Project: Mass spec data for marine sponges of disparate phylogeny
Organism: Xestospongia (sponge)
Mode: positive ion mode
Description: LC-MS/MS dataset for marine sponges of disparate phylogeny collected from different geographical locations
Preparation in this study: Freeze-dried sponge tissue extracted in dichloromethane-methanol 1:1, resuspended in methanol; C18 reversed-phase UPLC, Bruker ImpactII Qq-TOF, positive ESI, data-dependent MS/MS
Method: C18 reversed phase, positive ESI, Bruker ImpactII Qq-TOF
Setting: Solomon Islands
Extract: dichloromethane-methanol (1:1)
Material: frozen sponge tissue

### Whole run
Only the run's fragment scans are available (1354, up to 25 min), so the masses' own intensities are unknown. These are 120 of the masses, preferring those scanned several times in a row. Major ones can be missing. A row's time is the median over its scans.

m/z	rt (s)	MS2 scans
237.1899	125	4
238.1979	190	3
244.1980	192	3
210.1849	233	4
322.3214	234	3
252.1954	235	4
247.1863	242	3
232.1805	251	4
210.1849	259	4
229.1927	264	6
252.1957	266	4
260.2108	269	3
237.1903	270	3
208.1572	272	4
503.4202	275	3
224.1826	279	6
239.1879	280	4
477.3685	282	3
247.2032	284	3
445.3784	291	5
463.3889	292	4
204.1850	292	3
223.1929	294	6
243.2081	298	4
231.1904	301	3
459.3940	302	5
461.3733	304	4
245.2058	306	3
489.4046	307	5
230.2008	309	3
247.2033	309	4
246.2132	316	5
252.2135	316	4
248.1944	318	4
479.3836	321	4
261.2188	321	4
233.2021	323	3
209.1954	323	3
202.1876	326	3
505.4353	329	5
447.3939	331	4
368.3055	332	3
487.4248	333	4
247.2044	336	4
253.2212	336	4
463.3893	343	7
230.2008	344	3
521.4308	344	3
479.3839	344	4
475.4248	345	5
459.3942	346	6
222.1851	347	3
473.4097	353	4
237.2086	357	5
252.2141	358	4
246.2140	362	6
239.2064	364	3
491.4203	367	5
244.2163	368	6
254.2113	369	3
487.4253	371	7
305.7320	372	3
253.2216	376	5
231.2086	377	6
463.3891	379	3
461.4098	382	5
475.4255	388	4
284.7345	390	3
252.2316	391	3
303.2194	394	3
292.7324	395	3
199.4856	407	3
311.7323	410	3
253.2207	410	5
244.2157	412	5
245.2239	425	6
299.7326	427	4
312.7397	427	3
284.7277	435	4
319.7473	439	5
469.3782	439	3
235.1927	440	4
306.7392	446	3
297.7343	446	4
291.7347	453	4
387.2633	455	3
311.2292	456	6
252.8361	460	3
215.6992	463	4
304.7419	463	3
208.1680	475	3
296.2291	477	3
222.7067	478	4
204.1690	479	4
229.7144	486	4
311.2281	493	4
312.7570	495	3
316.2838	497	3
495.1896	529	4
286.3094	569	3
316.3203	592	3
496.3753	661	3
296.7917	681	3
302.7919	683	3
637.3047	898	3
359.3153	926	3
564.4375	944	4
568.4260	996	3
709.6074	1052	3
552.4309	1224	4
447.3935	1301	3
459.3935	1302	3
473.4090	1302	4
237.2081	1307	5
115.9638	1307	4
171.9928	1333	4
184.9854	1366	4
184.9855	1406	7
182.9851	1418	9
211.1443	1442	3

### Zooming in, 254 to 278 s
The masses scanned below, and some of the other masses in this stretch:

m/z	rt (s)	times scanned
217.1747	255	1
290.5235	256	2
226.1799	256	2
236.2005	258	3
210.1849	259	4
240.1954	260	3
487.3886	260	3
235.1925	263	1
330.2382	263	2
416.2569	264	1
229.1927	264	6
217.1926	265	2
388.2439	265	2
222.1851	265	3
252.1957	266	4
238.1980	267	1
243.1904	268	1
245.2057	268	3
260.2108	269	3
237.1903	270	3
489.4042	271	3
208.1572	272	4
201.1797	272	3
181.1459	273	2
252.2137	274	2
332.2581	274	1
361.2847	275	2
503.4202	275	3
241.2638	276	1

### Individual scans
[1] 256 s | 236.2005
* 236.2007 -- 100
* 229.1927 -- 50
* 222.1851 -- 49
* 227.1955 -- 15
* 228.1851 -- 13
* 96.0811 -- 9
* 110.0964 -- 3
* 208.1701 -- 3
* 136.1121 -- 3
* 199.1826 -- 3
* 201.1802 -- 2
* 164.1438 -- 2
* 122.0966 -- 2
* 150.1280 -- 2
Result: Ion formula probably C15H26NO+.

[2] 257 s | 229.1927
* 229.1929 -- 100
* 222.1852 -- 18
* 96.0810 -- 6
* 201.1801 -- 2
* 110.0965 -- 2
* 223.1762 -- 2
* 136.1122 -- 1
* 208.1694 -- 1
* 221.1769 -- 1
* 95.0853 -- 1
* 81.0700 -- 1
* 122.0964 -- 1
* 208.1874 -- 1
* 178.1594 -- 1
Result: Fragments with one fitting formula: 110.0965 C7H12N+, 96.0810 C6H10N+, 95.0853 C7H11+, 81.0700 C6H9+.

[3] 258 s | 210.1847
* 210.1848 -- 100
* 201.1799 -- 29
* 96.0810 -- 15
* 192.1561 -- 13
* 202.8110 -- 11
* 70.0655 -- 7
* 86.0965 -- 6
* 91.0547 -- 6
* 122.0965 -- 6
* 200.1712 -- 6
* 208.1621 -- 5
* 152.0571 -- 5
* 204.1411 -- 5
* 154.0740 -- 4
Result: Ion formula probably C13H24NO+. This scan alone may not settle the call.

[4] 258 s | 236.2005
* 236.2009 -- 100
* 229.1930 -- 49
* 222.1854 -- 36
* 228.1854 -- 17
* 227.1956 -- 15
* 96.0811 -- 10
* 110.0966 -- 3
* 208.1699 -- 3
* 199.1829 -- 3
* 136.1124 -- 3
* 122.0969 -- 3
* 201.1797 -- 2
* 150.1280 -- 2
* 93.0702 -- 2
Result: Ion formula probably C15H26NO+.

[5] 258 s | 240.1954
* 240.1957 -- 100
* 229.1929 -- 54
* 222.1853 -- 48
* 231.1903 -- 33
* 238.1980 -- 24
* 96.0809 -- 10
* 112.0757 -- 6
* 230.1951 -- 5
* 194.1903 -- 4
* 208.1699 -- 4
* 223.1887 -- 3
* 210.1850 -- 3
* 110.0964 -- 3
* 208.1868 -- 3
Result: Ion formula probably C14H26NO2+.

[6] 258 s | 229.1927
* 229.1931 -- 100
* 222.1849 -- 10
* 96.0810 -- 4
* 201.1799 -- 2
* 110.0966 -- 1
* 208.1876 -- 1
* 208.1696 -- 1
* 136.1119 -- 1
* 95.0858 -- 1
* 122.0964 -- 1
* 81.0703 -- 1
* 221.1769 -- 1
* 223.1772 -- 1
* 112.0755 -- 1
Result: Fragments with one fitting formula: 110.0966 C7H12N+, 96.0810 C6H10N+, 95.0858 C7H11+, 81.0703 C6H9+.

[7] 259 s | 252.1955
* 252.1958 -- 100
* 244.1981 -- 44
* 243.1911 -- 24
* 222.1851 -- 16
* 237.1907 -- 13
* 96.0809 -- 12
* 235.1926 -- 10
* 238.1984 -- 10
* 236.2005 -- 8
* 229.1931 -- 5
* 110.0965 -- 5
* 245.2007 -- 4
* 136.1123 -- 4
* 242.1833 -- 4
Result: Ion formula probably C15H26NO2+.

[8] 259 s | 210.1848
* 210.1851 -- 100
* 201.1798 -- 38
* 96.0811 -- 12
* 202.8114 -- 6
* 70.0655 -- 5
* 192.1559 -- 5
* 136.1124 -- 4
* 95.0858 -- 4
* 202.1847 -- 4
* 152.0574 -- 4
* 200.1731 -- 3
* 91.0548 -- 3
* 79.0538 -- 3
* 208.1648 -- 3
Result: Ion formula probably C13H24NO+. This scan alone may not settle the call.

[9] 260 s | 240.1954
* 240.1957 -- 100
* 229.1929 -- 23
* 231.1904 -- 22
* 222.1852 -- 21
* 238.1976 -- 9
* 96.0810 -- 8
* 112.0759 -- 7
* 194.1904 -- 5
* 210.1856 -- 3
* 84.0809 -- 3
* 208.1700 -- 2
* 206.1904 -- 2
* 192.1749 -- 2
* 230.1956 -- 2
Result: Ion formula probably C14H26NO2+.

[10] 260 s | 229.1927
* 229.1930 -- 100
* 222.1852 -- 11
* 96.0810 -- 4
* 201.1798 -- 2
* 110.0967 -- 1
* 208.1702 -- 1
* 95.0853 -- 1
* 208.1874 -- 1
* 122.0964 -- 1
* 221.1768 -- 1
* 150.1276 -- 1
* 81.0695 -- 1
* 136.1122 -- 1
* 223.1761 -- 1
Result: Fragments with one fitting formula: 110.0967 C7H12N+, 96.0810 C6H10N+, 95.0853 C7H11+, 81.0695 C6H9+.

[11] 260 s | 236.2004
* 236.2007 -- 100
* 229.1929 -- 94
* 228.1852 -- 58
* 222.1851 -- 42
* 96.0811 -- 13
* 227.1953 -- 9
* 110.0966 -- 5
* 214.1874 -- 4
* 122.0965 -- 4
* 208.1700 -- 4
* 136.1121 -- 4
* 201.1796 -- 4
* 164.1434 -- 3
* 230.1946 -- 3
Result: Ion formula probably C15H26NO+.

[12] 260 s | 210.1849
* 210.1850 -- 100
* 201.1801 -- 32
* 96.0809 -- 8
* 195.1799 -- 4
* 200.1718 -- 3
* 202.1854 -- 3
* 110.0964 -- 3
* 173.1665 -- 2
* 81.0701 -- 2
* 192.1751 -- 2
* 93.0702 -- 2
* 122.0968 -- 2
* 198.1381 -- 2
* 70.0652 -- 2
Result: Ion formula probably C13H24NO+. This scan alone may not settle the call.

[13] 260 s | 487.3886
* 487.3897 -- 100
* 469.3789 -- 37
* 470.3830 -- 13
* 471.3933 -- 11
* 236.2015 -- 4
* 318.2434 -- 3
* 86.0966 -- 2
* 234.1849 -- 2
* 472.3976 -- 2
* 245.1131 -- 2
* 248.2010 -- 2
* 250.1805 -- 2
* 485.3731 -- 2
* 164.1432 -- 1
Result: C30H51N2O3+; most likely C30H50N2O3 as [M+H]+. No structure assigned. Estimated probability 0.94.
Assigned peaks: m/z 86.0966 C5H12N+; m/z 234.1849 C15H24NO+; m/z 236.2015 C15H26NO+; m/z 248.2010 C16H26NO+; m/z 250.1805 C15H24NO2+; m/z 318.2434 C20H32NO2+ (C10H19NO lost); m/z 469.3789 C30H49N2O2+ (H2O lost); m/z 487.3897 C30H51N2O3+ precursor

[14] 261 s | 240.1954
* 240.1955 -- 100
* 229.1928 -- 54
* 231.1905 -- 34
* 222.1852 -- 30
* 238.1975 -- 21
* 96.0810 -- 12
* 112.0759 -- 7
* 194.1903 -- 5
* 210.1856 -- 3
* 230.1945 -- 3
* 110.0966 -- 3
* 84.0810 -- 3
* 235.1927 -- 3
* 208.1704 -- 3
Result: Ion formula probably C14H26NO2+.

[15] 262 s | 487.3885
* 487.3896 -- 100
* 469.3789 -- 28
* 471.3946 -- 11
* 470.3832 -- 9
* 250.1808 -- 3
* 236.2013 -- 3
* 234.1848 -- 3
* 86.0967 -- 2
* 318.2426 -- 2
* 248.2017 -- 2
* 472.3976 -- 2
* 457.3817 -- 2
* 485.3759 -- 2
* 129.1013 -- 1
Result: C30H51N2O3+; most likely C30H50N2O3 as [M+H]+. No structure assigned. Estimated probability 0.95.
Assigned peaks: m/z 86.0967 C5H12N+; m/z 129.1013 C6H13N2O+; m/z 234.1848 C15H24NO+; m/z 236.2013 C15H26NO+; m/z 248.2017 C16H26NO+; m/z 250.1808 C15H24NO2+; m/z 318.2426 C20H32NO2+ (C10H19NO lost); m/z 457.3817 C29H49N2O2+ (CH2O lost); m/z 469.3789 C30H49N2O2+ (H2O lost); m/z 487.3896 C30H51N2O3+ precursor

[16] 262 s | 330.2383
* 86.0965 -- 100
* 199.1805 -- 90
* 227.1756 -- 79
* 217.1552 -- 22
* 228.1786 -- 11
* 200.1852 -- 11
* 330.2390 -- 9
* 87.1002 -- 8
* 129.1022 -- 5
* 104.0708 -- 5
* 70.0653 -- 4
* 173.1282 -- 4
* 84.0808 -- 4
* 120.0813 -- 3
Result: C16H32N3O4+; most likely C16H31N3O4 as [M+H]+. No structure assigned. Estimated probability 0.97.
Assigned peaks: m/z 70.0653 C4H8N+; m/z 86.0965 C5H12N+; m/z 104.0708 C4H10NO2+; m/z 129.1022 C6H13N2O+; m/z 199.1805 C11H23N2O+ (C5H9NO3 lost); m/z 217.1552 C10H21N2O3+ (C6H11NO lost); m/z 227.1756 C12H23N2O2+ (C4H9NO2 lost); m/z 330.2390 C16H32N3O4+ precursor

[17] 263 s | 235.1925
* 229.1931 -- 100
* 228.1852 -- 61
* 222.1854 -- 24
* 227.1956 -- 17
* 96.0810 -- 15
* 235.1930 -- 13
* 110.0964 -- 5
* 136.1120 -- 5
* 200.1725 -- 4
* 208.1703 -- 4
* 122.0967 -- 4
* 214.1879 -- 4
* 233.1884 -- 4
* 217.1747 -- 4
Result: Fragments with one fitting formula: 110.0964 C7H12N+, 96.0810 C6H10N+.

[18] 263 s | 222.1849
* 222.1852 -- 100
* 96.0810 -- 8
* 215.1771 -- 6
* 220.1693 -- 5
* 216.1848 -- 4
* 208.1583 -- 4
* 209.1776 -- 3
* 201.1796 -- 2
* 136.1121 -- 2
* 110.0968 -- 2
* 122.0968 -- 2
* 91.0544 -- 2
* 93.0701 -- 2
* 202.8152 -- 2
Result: Ion formula probably C14H24NO+. Estimated probability 0.66.
Assigned peaks: m/z 91.0544 C7H7+ (C7H17NO lost); m/z 93.0701 C7H9+ (C7H15NO lost); m/z 96.0810 C6H10N+ (C8H14O lost); m/z 110.0968 C7H12N+ (C7H12O lost); m/z 122.0968 C8H12N+ (C6H12O lost); m/z 136.1121 C9H14N+ (C5H10O lost); m/z 222.1852 C14H24NO+ precursor

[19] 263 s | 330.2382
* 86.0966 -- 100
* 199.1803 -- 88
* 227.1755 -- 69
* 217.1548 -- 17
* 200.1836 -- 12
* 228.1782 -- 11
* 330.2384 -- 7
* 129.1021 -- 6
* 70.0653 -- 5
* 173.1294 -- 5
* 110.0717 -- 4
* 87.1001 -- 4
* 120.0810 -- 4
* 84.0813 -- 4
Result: C16H32N3O4+; most likely C16H31N3O4 as [M+H]+. No structure assigned. Estimated probability 0.97.
Assigned peaks: m/z 70.0653 C4H8N+; m/z 84.0813 C5H10N+; m/z 86.0966 C5H12N+; m/z 110.0717 C5H8N3+; m/z 120.0810 C8H10N+; m/z 129.1021 C6H13N2O+; m/z 173.1294 C8H17N2O2+ (C8H15NO2 lost); m/z 199.1803 C11H23N2O+ (C5H9NO3 lost); m/z 217.1548 C10H21N2O3+ (C6H11NO lost); m/z 227.1755 C12H23N2O2+ (C4H9NO2 lost); m/z 330.2384 C16H32N3O4+ precursor

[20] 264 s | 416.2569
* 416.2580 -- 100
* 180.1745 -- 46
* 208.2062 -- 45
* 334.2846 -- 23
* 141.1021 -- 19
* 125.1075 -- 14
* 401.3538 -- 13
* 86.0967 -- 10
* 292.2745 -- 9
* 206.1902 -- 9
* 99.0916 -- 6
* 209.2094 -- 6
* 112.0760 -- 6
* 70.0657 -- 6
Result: Fragments with one fitting formula: 125.1075 C7H13N2+, 99.0916 C5H11N2+, 86.0967 C5H12N+, 70.0657 C4H8N+. Possible markers: 86.0967 (leucine or isoleucine immonium).

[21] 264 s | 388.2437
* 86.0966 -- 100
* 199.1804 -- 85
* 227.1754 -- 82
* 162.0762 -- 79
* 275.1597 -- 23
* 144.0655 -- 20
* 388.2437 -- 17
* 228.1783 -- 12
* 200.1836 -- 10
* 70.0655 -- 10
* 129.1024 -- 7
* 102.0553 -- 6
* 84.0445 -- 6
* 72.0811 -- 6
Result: C18H34N3O6+; most likely C18H33N3O6 as [M+H]+. No structure assigned. Estimated probability 0.99.
Assigned peaks: m/z 70.0655 C4H8N+; m/z 72.0811 C4H10N+; m/z 84.0445 C4H6NO+; m/z 86.0966 C5H12N+; m/z 102.0553 C4H8NO2+; m/z 129.1024 C6H13N2O+; m/z 144.0655 C6H10NO3+; m/z 162.0762 C6H12NO4+; m/z 199.1804 C11H23N2O+ (C7H11NO5 lost); m/z 227.1754 C12H23N2O2+ (C6H11NO4 lost); m/z 275.1597 C12H23N2O5+ (C6H11NO lost); m/z 388.2437 C18H34N3O6+ precursor

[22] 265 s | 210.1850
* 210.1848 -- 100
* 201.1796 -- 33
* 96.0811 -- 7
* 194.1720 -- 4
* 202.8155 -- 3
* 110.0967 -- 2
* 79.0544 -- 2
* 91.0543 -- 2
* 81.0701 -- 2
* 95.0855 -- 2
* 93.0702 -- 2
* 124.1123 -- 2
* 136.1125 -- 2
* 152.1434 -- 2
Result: Ion formula probably C13H24NO+.

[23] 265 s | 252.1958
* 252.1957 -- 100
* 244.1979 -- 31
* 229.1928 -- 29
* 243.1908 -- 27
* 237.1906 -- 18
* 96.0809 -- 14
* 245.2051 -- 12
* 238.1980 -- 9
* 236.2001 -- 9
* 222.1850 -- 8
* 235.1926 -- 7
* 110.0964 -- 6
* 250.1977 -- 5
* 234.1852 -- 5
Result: Ion formula probably C15H26NO2+.

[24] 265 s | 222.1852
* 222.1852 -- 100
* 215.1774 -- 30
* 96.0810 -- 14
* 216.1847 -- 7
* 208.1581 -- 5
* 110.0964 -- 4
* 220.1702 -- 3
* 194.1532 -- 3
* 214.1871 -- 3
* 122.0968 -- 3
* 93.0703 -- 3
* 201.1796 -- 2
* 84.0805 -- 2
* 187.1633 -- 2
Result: Ion formula probably C14H24NO+.

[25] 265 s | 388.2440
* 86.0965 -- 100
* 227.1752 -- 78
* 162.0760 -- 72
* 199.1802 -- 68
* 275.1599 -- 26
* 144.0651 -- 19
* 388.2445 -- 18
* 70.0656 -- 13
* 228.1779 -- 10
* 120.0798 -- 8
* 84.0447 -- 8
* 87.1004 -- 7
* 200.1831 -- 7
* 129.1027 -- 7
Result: C18H34N3O6+; most likely C18H33N3O6 as [M+H]+. No structure assigned. Estimated probability 0.99.
Assigned peaks: m/z 70.0656 C4H8N+; m/z 84.0447 C4H6NO+; m/z 86.0965 C5H12N+; m/z 120.0798 C8H10N+; m/z 129.1027 C6H13N2O+; m/z 144.0651 C6H10NO3+; m/z 162.0760 C6H12NO4+; m/z 199.1802 C11H23N2O+ (C7H11NO5 lost); m/z 227.1752 C12H23N2O2+ (C6H11NO4 lost); m/z 275.1599 C12H23N2O5+ (C6H11NO lost); m/z 388.2445 C18H34N3O6+ precursor

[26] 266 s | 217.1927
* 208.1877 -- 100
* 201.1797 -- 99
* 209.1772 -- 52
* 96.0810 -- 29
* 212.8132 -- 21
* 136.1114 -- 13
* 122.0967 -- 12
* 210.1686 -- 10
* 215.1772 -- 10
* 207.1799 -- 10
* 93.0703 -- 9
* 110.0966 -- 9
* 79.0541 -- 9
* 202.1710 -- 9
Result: No confident match or formula.

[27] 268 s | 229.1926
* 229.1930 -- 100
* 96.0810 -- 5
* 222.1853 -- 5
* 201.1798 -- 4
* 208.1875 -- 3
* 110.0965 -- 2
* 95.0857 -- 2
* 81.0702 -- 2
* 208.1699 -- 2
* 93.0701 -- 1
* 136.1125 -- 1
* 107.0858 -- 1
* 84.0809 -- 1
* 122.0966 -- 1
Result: Fragments with one fitting formula: 110.0965 C7H12N+, 107.0858 C8H11+, 96.0810 C6H10N+, 95.0857 C7H11+, 93.0701 C7H9+, 84.0809 C5H10N+, 81.0702 C6H9+. Possible markers: 84.0809 (lysine or pipecolate immonium).

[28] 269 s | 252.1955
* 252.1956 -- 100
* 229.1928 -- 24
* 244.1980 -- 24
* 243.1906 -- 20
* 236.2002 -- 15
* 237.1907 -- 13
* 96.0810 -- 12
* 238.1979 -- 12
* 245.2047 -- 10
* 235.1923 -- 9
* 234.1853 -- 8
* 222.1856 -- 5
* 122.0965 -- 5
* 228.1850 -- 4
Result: Ion formula probably C15H26NO2+.

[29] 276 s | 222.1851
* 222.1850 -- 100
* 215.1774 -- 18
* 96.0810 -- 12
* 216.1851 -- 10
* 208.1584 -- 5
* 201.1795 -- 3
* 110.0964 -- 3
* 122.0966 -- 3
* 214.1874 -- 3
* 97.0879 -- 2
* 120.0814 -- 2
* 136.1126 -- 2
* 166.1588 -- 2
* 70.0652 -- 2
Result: Ion formula probably C14H24NO+.

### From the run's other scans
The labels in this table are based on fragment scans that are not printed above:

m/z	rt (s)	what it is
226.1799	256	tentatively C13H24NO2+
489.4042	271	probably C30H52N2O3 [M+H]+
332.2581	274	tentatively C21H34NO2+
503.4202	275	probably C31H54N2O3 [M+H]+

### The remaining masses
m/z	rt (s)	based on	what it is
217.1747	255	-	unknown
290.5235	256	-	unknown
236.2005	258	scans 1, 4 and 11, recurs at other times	tentatively C15H26NO+ (perhaps background, or a peak's tail)
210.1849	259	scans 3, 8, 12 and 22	tentatively C13H24NO+
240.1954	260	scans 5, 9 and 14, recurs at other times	tentatively C14H26NO2+ (perhaps background, or a peak's tail)
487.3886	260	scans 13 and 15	probably C30H50N2O3 [M+H]+
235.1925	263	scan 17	unknown
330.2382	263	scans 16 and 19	probably C16H31N3O4 [M+H]+
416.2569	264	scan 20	unknown
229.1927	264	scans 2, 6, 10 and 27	unknown
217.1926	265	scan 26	unknown
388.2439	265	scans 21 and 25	probably C18H33N3O6 [M+H]+
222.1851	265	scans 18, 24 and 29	tentatively C14H24NO+
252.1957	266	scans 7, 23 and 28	tentatively C15H26NO2+
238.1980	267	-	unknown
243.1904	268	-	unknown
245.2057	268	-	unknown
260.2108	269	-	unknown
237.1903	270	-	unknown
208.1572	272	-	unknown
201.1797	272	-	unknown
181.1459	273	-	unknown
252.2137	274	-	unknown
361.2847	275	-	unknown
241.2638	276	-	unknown